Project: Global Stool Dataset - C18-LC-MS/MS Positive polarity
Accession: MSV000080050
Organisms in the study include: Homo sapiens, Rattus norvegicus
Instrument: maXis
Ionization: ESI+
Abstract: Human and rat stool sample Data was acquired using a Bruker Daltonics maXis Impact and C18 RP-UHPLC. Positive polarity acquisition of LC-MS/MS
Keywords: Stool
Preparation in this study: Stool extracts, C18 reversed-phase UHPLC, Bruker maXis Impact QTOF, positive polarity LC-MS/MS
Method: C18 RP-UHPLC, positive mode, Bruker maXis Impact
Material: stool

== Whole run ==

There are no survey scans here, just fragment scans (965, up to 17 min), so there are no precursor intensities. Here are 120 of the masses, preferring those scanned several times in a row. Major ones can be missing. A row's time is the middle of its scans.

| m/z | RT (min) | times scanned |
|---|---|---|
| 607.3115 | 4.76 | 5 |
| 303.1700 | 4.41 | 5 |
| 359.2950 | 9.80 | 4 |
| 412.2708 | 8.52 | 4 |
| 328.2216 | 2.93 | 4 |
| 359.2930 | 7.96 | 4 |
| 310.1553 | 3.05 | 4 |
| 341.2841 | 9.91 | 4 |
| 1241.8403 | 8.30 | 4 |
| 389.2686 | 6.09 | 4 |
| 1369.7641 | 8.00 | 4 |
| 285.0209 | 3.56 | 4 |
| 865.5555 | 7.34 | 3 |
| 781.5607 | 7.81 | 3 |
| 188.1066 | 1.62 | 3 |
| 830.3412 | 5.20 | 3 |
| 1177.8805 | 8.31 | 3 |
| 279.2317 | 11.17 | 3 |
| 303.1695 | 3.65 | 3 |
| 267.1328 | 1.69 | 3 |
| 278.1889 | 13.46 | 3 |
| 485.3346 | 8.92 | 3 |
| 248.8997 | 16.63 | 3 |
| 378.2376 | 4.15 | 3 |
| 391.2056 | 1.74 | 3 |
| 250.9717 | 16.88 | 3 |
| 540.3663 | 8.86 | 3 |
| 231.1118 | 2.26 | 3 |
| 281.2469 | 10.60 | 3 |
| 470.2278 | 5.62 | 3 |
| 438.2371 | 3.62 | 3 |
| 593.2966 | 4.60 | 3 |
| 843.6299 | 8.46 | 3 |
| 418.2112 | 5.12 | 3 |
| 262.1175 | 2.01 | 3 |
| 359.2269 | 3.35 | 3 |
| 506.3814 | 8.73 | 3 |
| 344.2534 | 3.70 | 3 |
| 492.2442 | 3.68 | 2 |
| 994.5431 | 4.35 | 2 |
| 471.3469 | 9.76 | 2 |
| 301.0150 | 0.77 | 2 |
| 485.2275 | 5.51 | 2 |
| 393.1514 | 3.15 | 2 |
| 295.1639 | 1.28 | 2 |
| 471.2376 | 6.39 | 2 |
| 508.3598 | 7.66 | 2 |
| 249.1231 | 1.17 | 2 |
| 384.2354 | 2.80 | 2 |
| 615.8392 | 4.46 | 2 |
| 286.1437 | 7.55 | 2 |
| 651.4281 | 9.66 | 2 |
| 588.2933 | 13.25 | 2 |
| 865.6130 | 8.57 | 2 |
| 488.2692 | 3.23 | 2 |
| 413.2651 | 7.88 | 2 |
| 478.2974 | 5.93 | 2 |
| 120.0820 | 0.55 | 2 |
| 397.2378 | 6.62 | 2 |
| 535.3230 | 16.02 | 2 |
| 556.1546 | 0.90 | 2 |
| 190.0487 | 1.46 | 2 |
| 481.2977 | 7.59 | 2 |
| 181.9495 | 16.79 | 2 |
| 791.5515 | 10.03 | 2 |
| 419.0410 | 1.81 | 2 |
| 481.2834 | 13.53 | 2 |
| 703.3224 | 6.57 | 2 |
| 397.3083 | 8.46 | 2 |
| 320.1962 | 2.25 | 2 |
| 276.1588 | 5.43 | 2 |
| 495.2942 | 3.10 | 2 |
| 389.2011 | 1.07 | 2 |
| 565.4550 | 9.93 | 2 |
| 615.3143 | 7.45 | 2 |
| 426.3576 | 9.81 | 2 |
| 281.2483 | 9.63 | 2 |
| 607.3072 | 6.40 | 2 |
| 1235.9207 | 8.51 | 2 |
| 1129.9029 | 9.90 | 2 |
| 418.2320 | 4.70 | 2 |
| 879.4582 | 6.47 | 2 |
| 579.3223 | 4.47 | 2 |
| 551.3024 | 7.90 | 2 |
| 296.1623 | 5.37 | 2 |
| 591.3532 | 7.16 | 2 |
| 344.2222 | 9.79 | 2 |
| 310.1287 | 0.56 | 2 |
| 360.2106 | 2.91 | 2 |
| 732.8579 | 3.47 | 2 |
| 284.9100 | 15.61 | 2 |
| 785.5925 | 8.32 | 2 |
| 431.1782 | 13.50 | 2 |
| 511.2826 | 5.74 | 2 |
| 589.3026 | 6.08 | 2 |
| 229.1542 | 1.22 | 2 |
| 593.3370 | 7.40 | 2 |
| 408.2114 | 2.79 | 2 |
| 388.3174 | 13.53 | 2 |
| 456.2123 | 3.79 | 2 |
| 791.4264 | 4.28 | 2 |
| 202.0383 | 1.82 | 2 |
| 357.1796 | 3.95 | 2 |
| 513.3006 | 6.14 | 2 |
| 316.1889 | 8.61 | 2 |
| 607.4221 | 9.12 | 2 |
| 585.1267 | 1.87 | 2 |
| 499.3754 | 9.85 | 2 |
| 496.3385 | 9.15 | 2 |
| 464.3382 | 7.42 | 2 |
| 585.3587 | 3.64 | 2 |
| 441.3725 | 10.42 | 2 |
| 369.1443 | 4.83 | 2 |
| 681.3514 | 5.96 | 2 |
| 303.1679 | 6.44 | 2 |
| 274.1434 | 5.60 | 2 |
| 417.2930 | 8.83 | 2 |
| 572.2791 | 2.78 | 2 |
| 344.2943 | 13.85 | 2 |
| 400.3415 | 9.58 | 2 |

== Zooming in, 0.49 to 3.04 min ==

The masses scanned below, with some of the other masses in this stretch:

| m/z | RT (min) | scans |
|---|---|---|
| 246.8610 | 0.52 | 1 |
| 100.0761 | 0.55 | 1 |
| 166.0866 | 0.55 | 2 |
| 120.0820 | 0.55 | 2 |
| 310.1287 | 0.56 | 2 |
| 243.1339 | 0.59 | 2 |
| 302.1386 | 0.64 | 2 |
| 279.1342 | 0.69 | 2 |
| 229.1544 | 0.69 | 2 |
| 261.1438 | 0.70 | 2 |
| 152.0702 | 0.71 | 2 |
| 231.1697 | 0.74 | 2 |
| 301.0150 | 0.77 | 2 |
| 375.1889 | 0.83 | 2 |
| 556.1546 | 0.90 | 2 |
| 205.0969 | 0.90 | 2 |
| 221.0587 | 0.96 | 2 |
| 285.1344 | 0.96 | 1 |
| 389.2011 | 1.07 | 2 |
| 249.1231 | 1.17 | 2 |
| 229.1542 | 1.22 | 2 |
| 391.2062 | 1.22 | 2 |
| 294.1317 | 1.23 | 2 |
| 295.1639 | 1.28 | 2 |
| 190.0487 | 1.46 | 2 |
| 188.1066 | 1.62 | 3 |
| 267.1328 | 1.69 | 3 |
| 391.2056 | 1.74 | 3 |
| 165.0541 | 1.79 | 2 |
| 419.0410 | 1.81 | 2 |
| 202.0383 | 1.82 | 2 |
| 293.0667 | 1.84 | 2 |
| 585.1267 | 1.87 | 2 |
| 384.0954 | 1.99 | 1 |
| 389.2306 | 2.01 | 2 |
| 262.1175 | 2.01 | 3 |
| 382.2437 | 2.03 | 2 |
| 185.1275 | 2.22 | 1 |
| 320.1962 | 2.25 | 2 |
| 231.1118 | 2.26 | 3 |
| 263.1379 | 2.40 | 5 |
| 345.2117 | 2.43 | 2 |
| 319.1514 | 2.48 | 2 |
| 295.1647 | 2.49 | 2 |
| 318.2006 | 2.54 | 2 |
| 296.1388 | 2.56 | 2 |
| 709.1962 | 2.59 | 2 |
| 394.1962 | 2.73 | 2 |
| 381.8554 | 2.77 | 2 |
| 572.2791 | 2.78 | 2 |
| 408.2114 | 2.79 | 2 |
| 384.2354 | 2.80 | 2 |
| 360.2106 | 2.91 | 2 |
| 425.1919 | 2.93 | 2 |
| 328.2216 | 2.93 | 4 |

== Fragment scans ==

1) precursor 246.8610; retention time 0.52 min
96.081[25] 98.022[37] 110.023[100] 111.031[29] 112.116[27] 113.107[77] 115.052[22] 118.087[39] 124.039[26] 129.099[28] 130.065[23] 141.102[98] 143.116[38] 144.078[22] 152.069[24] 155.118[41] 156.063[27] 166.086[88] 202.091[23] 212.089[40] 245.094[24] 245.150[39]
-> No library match. No confident formula.

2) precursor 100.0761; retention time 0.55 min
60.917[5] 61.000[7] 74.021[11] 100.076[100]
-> Best ion formula, uncertain: C5H10NO+.

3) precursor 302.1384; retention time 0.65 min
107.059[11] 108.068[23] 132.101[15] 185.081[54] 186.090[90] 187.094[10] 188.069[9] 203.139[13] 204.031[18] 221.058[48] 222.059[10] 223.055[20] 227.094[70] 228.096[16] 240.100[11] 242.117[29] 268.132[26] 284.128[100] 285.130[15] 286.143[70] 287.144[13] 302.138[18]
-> Likely Oxymorphone, CN1CCC23c4c5ccc(O)c4OC2C(=O)CCC3(O)C1C5 or a close isomer (C17H19NO4, [M+H]+).
Candidates for C17H19NO4 [M+H]+, with the chance of each: Oxymorphone, CN1CCC23c4c5ccc(O)c4OC2C(=O)CCC3(O)C1C5: 0.22; Noroxycodone, COc1ccc2c3c1OC1C(=O)CCC4(O)C(C2)NCCC314: 0.12; CN1CC2Cc3ccc(O)c4c3C3(C1)C(O4)C(=O)CCC23O: 0.06; CC1CC(=O)C2Oc3c(O)ccc4c3C23CCNC(C4)C13O: 0.04; CN1CCC23c4c5ccc(O)c4CC1C2(O)CCC(=O)C3O5: 0.03; not listed: 0.53
Fragment ions: 132.101 = C6H14NO2+; 185.081 = C9H13O4+; 186.090 = C12H12NO+; 188.069 = C11H10NO2+; 221.058 = C15H9O2+; 240.100 = C15H14NO2+; 242.117 = C15H16NO2+; 284.128 = C17H18NO3+; 302.138 = precursor

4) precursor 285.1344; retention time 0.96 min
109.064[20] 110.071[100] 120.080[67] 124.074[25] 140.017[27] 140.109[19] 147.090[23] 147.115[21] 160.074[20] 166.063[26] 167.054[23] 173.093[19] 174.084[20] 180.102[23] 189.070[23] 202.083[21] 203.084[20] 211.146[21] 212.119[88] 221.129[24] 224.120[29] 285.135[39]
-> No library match. Ranked ion formulas (unconfirmed): C15H17N4O2+ 0.25.

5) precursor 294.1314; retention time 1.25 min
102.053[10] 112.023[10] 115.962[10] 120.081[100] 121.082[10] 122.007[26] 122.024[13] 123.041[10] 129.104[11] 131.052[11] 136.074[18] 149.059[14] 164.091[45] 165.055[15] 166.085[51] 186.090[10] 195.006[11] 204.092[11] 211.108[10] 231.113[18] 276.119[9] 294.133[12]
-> Best ion formula, uncertain: C15H20NO5+. Likely class: Carboxylic acids and derivatives.
Candidates for C15H19NO5 [M+H]+, with the chance of each: 6-[(1-carboxy-2-phenylethyl)amino]-6-oxohexanoic acid, O=C(O)CCCCC(=O)NC(Cc1ccccc1)C(=O)O (in silico): 0.12; 2-[(4-ethoxy-4-oxobutanoyl)amino]-3-phenylpropanoic acid, CCOC(=O)CCC(=O)NC(Cc1ccccc1)C(=O)O: 0.05; not listed: 0.83
Fragment ions: 102.053 = C4H8NO2+; 112.023 = CH6NO5+; 120.081 = C8H10N+; 122.007 = C2H4NO5+; 122.024 = C6H4NO2+; 136.074 = C8H10NO+; 149.059 = C9H9O2+; 164.091 = C6H14NO4+; 165.055 = C9H9O3+; 166.085 = C9H12NO2+; 186.090 = C12H12NO+; 276.119 = C15H18NO4+; 294.133 = precursor

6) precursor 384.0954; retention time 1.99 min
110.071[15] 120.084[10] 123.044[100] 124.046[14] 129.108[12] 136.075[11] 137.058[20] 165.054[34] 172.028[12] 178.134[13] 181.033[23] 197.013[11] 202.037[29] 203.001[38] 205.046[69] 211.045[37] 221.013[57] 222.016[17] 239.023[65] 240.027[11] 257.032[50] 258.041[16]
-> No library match. Ranked ion formulas (unconfirmed): C13H22NO10S+ 0.24; C16H19ClN3O6+ 0.09.

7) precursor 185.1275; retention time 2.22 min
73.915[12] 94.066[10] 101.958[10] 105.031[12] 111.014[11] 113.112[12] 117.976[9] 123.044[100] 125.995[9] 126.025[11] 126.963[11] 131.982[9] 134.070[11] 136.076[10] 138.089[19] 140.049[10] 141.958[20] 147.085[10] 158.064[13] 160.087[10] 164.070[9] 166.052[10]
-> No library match. No confident formula. By mass alone: 94.066 C6H8N+.

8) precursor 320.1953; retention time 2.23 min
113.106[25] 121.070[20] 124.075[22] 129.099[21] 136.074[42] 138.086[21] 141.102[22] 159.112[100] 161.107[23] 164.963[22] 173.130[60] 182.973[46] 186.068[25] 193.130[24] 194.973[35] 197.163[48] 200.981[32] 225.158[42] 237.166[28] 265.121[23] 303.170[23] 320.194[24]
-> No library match. Ranked ion formulas (unconfirmed): C17H26N3O3+ 0.77. The first would be C17H25N3O3 as [M+H]+. Under C17H26N3O3+: fragments: 303.170 C17H23N2O3+, 225.158 C12H21N2O2+, 197.163 C11H21N2O+, 173.130 C13H17+, 161.107 C10H13N2+, 159.112 C7H15N2O2+, 141.102 C7H13N2O+, 138.086 C3H12N3O3+, 136.074 C8H10NO+, 124.075 C7H10NO+, 113.106 C6H13N2+. Precursor loses NH3 to 303.170.

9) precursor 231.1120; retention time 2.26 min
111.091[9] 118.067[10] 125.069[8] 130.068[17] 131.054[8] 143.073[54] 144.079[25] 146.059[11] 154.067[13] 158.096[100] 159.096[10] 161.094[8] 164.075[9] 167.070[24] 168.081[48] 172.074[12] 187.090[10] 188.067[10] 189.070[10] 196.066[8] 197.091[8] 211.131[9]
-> [M+H]+ of C13H14N2O2; best candidate, uncertain: Tetrahydroharman-3-carboxylic acid, CC1NC(C(=O)O)Cc2c1[nH]c1ccccc21.
Candidates for C13H14N2O2 [M+H]+, with the chance of each: Tetrahydroharman-3-carboxylic acid, CC1NC(C(=O)O)Cc2c1[nH]c1ccccc21: 0.69; CC1c2c([nH]c3ccccc23)CNC1C(=O)O: 0.04; not listed: 0.27
Fragment ions: 111.091 = C6H11N2+; 125.069 = C6H9N2O+; 146.059 = C9H8NO+; 158.096 = C11H12N+; 161.094 = C11H13O+; 168.081 = C12H10N+; 172.074 = C11H10NO+

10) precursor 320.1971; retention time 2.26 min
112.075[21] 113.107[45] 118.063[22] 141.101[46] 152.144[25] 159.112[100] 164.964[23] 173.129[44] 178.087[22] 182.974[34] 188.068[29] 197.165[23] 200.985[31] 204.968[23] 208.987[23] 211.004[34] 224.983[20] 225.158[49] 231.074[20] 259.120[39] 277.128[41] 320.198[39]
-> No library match. Ranked ion formulas (unconfirmed): C17H26N3O3+ 0.31. By mass alone: 152.144 C10H18N+, 113.107 C6H13N2+.

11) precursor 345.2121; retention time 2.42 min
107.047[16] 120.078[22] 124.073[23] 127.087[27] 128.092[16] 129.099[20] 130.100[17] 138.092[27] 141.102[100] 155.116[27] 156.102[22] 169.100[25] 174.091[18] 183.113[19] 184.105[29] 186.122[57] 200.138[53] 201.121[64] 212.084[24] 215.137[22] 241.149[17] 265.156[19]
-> Ion C15H29N4O5+, likely [M+H]+ of C15H28N4O5; structure open. A better scan would help confirm this.
Candidates for C15H28N4O5 [M+H]+, with the chance of each: Asn-Val-Leu, CC(C)CC(NC(=O)C(NC(=O)C(N)CC(N)=O)C(C)C)C(=O)O: 0.15; Asn-Val-Ile, CCC(C)C(NC(=O)C(NC(=O)C(N)CC(N)=O)C(C)C)C(=O)O: 0.04; not listed: 0.81
Fragment ions: 127.087 = C6H11N2O+; 138.092 = C8H12NO+; 141.102 = C7H13N2O+; 155.116 = C8H15N2O+; 156.102 = C8H14NO2+; 169.100 = C13H13+; 174.091 = C11H12NO+; 183.113 = C9H15N2O2+; 184.105 = C8H14N3O2+; 186.122 = C8H16N3O2+; 200.138 = C9H18N3O2+; 201.121 = C9H17N2O3+; 215.137 = C10H19N2O3+; 241.149 = C7H21N4O5+; 265.156 = C14H21N2O3+

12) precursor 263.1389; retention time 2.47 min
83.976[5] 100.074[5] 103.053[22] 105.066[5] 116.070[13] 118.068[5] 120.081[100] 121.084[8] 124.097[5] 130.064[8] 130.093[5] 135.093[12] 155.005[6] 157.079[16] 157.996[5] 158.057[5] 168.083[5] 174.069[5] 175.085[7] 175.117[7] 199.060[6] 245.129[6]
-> Best ion formula, uncertain: C14H19N2O3+. Likely class: Carboxylic acids and derivatives.
Fragment ions: 100.074 = C5H10NO+; 103.053 = C8H7+; 105.066 = C3H9N2O2+; 116.070 = C5H10NO2+; 120.081 = C8H10N+; 130.064 = C9H8N+; 175.085 = C10H11N2O+; 245.129 = C14H17N2O2+

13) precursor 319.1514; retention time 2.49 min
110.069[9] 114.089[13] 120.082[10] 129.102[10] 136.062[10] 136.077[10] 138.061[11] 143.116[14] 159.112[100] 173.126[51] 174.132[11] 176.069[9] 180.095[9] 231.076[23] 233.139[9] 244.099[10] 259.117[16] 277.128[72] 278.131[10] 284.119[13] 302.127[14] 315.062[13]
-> Best ion formula, uncertain: C14H19N6O3+. A better scan would help confirm this.
Fragment ions: 110.069 = C5H8N3+; 120.082 = C8H10N+; 129.102 = C6H13N2O+; 136.062 = C5H6N5+; 136.077 = C8H10NO+; 143.116 = C7H15N2O+; 159.112 = C7H15N2O2+; 176.069 = C10H10NO2+; 231.076 = C12H11N2O3+; 233.139 = C12H17N4O+; 259.117 = C13H15N4O2+; 277.128 = C13H17N4O3+; 302.127 = C14H16N5O3+

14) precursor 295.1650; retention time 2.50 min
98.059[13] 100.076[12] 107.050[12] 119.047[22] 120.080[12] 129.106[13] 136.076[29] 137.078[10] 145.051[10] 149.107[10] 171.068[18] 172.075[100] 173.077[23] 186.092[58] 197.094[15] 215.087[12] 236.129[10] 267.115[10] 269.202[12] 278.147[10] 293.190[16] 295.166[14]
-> The ion is C15H23N2O4+. A better scan would help confirm this. Much of the strong signal is not assigned to this ion.

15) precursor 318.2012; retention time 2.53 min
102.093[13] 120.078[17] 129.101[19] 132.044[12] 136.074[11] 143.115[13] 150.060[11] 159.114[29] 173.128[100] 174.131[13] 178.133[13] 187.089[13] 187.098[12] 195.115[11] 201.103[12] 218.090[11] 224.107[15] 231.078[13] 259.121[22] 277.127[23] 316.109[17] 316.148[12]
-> Ion C14H28N3O5+, likely [M+H]+ of C14H27N3O5; structure open. A better scan would help confirm this.
Candidates for C14H27N3O5 [M+H]+, with the chance of each: Ser-Val-Leu, CC(C)CC(NC(=O)C(NC(=O)C(N)CO)C(C)C)C(=O)O: 0.06; Ser-Val-Ile, CCC(C)C(NC(=O)C(NC(=O)C(N)CO)C(C)C)C(=O)O: 0.04; Val-Ser-Ile, CCC(C)C(NC(=O)C(CO)NC(=O)C(N)C(C)C)C(=O)O: 0.04; not listed: 0.86
Fragment ions: 129.101 = C6H13N2O+; 132.044 = C8H6NO+; 136.074 = C8H10NO+; 143.115 = C7H15N2O+; 159.114 = C12H15+; 173.128 = C8H17N2O2+; 201.103 = C12H13N2O+

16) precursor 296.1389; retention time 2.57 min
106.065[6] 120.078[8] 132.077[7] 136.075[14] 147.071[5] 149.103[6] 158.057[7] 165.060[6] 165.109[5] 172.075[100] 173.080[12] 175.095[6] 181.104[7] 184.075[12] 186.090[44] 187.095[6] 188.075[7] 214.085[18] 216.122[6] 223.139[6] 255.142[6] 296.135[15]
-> Ion C17H18N3O2+, likely [M+H]+ of C17H17N3O2; structure open. Likely class: Indoles and derivatives.
Candidates for C17H17N3O2 [M+H]+, with the chance of each: Cc1nccn1CC1CCc2[nH]c3cc(O)ccc3c2C1=O: 0.17; Cc1nccn1CC1CCc2[nH]c3c(O)cccc3c2C1=O (in silico): 0.12; Cc1nccn1CC1CCc2[nH]c3ccc(O)cc3c2C1=O: 0.06; not listed: 0.65
Fragment ions: 106.065 = C7H8N+; 120.078 = C3H10N3O2+; 132.077 = C4H10N3O2+; 136.075 = C8H10NO+; 172.075 = C11H10NO+; 184.075 = C12H10NO+; 186.090 = C12H12NO+; 214.085 = C13H12NO2+; 296.135 = precursor

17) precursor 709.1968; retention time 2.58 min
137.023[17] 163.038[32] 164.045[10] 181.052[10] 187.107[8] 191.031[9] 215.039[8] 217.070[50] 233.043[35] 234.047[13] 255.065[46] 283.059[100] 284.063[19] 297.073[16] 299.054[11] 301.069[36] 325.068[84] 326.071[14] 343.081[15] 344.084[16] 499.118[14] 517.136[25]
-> Ion C32H37O18+, likely [M+H]+ of C32H36O18; structure open.
Fragment ions: 137.023 = C7H5O3+; 163.038 = C9H7O3+; 191.031 = C10H7O4+; 215.039 = C5H11O9+; 217.070 = C9H13O6+; 233.043 = C12H9O5+; 255.065 = C15H11O4+; 283.059 = C16H11O5+; 297.073 = C17H13O5+; 299.054 = C16H11O6+; 301.069 = C16H13O6+; 325.068 = C18H13O6+; 343.081 = C18H15O7+; 499.118 = C25H23O11+

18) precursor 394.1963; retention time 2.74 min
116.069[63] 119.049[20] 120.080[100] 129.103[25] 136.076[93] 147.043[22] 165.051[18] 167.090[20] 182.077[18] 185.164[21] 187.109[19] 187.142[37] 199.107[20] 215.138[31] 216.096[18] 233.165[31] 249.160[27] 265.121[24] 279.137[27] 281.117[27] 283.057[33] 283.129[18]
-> Ion C19H28N3O6+, likely [M+H]+ of C19H27N3O6; structure open. A better scan would help confirm this.
Candidates for C19H27N3O6 [M+H]+, with the chance of each: Leu-Phe-Asp, CC(C)CC(N)C(=O)NC(Cc1ccccc1)C(=O)NC(CC(=O)O)C(=O)O: 0.04; Phe-Leu-Asp, CC(C)CC(NC(=O)C(N)Cc1ccccc1)C(=O)NC(CC(=O)O)C(=O)O: 0.03; Phe-Glu-Val, CC(C)C(NC(=O)C(CCC(=O)O)NC(=O)C(N)Cc1ccccc1)C(=O)O: 0.03; not listed: 0.90
Fragment ions: 116.069 = C5H10NO2+; 119.049 = C8H7O+; 120.080 = C8H10N+; 129.103 = C6H13N2O+; 136.076 = C8H10NO+; 147.043 = C9H7O2+; 165.051 = C4H9N2O5+; 167.090 = C6H15O5+; 182.077 = C4H12N3O5+; 185.164 = C10H21N2O+; 187.142 = C9H19N2O2+; 199.107 = C9H15N2O3+; 215.138 = C10H19N2O3+; 216.096 = C8H14N3O4+; 233.165 = C14H21N2O+; 249.160 = C14H21N2O2+; 265.121 = C18H17O2+; 281.117 = C18H17O3+

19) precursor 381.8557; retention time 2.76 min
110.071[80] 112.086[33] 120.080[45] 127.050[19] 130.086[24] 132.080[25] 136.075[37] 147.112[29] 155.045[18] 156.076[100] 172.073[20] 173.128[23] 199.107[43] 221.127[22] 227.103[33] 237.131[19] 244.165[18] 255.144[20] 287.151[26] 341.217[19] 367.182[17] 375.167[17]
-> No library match. No confident formula.

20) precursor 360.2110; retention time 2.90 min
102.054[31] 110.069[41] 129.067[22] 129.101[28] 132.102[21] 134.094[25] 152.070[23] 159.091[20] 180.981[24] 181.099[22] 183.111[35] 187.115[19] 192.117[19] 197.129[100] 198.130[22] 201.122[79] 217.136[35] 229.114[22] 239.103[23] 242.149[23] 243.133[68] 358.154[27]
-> Best ion formula, uncertain: C16H30N3O6+. A better scan would help confirm this.
Candidates for C16H29N3O6 [M+H]+, with the chance of each: Val-Glu-Ile, CCC(C)C(NC(=O)C(CCC(=O)O)NC(=O)C(N)C(C)C)C(=O)O: 0.05; Val-Glu-Leu, CC(C)CC(NC(=O)C(CCC(=O)O)NC(=O)C(N)C(C)C)C(=O)O: 0.05; Leu-Glu-Val, CC(C)CC(N)C(=O)NC(CCC(=O)O)C(=O)NC(C(=O)O)C(C)C: 0.05; CCCC(N)C(=O)NC(CCC(=O)O)C(=O)NC(C(=O)O)C(C)CC (in silico): 0.04; not listed: 0.81
Fragment ions: 102.054 = C4H8NO2+; 129.067 = C5H9N2O2+; 129.101 = C6H13N2O+; 132.102 = C6H14NO2+; 134.094 = C9H12N+; 152.070 = C8H10NO2+; 159.091 = C10H11N2+; 181.099 = C14H13+; 183.111 = C9H15N2O2+; 197.129 = C10H17N2O2+; 201.122 = C9H17N2O3+; 242.149 = C11H20N3O3+; 243.133 = C11H19N2O4+

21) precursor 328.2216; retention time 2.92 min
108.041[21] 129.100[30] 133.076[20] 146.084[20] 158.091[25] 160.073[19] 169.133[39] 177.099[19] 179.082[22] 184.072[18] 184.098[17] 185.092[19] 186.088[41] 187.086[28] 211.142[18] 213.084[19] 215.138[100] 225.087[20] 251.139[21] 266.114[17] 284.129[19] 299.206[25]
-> Ion C16H30N3O4+, likely [M+H]+ of C16H29N3O4; structure open. A better scan would help confirm this.
Candidates for C16H29N3O4 [M+H]+, with the chance of each: Ile-Pro-Val, CCC(C)C(N)C(=O)N1CCCC1C(=O)NC(C(=O)O)C(C)C: 0.25; Leu-Pro-Val, CC(C)CC(N)C(=O)N1CCCC1C(=O)NC(C(=O)O)C(C)C: 0.05; Diprotin B, CC(C)CC(NC(=O)C1CCCN1C(=O)C(N)C(C)C)C(=O)O: 0.04; not listed: 0.66
Fragment ions: 129.100 = C6H13N2O+; 133.076 = C8H9N2+; 158.091 = C6H12N3O2+; 169.133 = C9H17N2O+; 179.082 = C9H11N2O2+; 184.072 = C7H10N3O3+; 184.098 = C9H14NO3+; 185.092 = C8H13N2O3+; 211.142 = C11H19N2O2+; 213.084 = C9H13N2O4+; 215.138 = C10H19N2O3+; 251.139 = C13H19N2O3+

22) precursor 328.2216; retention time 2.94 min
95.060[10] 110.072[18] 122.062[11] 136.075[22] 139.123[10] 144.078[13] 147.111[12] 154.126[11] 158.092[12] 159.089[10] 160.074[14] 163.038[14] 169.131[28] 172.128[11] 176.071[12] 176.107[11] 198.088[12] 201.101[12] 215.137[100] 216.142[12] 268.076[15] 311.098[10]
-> Best ion formula, uncertain: C16H30N3O4+. A better scan would help confirm this.
Candidates for C16H29N3O4 [M+H]+, with the chance of each: Ile-Pro-Val, CCC(C)C(N)C(=O)N1CCCC1C(=O)NC(C(=O)O)C(C)C: 0.35; Leu-Pro-Val, CC(C)CC(N)C(=O)N1CCCC1C(=O)NC(C(=O)O)C(C)C: 0.04; not listed: 0.61
Fragment ions: 95.060 = C5H7N2+; 110.072 = C5H8N3+; 136.075 = C8H10NO+; 139.123 = C8H15N2+; 147.111 = C6H15N2O2+; 158.092 = C6H12N3O2+; 160.074 = C10H10NO+; 163.038 = C9H7O3+; 169.131 = C9H17N2O+; 176.071 = C10H10NO2+; 176.107 = C11H14NO+; 215.137 = C10H19N2O3+

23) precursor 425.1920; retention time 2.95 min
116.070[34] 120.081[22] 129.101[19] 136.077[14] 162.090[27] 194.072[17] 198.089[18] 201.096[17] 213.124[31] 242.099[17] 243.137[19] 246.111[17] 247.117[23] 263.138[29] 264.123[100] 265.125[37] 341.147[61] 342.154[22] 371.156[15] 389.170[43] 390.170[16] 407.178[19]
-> Ion C20H29N2O8+, likely [M+H]+ of C20H28N2O8; structure open. Likely class: Carboxylic acids and derivatives. A better scan would help confirm this.
Candidates for C20H28N2O8 [M+H]+, with the chance of each: O=C(CNC(Cc1ccccc1)C(=O)N1CCCC1C(=O)O)C(O)C(O)C(O)CO (in silico): 0.17; O=C(O)C1CCCN1C(=O)C(Cc1ccccc1)NCC1(O)OC(CO)C(O)C1O (in silico): 0.04; not listed: 0.79
Fragment ions: 116.070 = C5H10NO2+; 120.081 = C8H10N+; 129.101 = C6H13N2O+; 136.077 = C8H10NO+; 162.090 = C10H12NO+; 198.089 = C13H12NO+; 213.124 = C10H17N2O3+; 243.137 = C16H19O2+; 246.111 = C14H16NO3+; 247.117 = C11H19O6+; 263.138 = C14H19N2O3+; 264.123 = C14H18NO4+; 341.147 = C19H21N2O4+; 342.154 = C16H24NO7+; 389.170 = C20H25N2O6+; 407.178 = C20H27N2O7+

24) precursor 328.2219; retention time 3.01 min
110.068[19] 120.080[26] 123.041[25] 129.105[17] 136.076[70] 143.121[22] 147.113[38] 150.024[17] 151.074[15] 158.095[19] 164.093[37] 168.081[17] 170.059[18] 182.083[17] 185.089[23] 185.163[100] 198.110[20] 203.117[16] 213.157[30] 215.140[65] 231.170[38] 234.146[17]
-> Ion C16H30N3O4+, likely [M+H]+ of C16H29N3O4; structure open. A better scan would help confirm this.
Candidates for C16H29N3O4 [M+H]+, with the chance of each: Ile-Pro-Val, CCC(C)C(N)C(=O)N1CCCC1C(=O)NC(C(=O)O)C(C)C: 0.35; Leu-Pro-Val, CC(C)CC(N)C(=O)N1CCCC1C(=O)NC(C(=O)O)C(C)C: 0.04; not listed: 0.61
Fragment ions: 120.080 = C8H10N+; 136.076 = C8H10NO+; 147.113 = C6H15N2O2+; 151.074 = C9H11O2+; 158.095 = C11H12N+; 164.093 = C6H14NO4+; 168.081 = C12H10N+; 170.059 = C11H8NO+; 182.083 = C9H12NO3+; 185.163 = C10H21N2O+; 198.110 = C10H16NO3+; 213.157 = C11H21N2O2+; 215.140 = C10H19N2O3+; 231.170 = C11H23N2O3+

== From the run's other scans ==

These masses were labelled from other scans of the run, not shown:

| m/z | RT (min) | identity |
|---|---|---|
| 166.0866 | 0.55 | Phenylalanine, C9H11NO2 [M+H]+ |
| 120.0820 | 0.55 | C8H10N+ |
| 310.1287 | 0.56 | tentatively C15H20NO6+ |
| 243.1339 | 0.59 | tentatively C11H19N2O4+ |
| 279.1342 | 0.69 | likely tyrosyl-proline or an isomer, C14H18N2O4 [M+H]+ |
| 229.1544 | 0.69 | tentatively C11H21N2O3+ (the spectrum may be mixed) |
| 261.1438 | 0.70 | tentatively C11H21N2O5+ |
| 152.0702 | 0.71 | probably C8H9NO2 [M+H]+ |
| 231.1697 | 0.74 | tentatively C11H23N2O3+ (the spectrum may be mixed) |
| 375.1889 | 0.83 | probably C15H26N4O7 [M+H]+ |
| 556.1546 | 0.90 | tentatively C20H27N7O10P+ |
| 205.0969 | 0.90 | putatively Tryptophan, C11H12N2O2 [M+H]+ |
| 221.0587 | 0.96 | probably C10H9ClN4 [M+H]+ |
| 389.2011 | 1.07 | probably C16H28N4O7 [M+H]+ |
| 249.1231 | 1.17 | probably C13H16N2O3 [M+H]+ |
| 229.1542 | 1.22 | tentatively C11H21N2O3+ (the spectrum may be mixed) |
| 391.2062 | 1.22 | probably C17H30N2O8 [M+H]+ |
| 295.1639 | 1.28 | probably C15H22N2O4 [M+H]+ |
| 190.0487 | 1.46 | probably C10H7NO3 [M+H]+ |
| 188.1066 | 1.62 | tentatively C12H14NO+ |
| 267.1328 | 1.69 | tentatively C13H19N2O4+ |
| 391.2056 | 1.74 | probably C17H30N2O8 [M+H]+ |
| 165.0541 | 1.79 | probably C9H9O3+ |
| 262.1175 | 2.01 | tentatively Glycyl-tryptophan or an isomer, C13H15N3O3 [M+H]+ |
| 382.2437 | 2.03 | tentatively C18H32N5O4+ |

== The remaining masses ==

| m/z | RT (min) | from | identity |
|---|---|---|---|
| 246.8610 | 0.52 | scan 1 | unknown |
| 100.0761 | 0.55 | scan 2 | tentatively C5H10NO+ |
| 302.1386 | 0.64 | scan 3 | likely Oxymorphone or an isomer, C17H19NO4 [M+H]+ |
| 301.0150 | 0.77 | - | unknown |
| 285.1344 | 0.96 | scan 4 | unknown |
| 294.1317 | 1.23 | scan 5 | tentatively C15H20NO5+ |
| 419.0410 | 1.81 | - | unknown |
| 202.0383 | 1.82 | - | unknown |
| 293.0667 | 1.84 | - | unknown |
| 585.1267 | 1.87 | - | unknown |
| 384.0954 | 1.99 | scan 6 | unknown |
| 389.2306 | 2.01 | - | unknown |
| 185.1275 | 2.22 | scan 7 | unknown |
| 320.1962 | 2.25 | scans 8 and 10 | unknown |
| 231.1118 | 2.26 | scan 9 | tentatively Tetrahydroharman-3-carboxylic acid, C13H14N2O2 [M+H]+ |
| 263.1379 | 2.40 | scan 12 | tentatively C14H19N2O3+ |
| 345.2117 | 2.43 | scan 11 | probably C15H28N4O5 [M+H]+ |
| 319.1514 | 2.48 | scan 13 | tentatively C14H19N6O3+ |
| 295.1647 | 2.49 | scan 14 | probably C15H23N2O4+ (the spectrum may be mixed) |
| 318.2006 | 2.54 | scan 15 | probably C14H27N3O5 [M+H]+ |
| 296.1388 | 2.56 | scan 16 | probably C17H17N3O2 [M+H]+ |
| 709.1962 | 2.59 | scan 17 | probably C32H36O18 [M+H]+ |
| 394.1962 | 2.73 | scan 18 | probably C19H27N3O6 [M+H]+ |
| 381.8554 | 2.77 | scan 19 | unknown |
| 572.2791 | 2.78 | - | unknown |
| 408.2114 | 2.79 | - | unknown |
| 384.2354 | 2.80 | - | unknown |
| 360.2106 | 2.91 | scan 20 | tentatively C16H30N3O6+ |
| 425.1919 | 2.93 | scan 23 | probably C20H28N2O8 [M+H]+ |
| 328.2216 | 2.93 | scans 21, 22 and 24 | probably C16H29N3O4 [M+H]+ |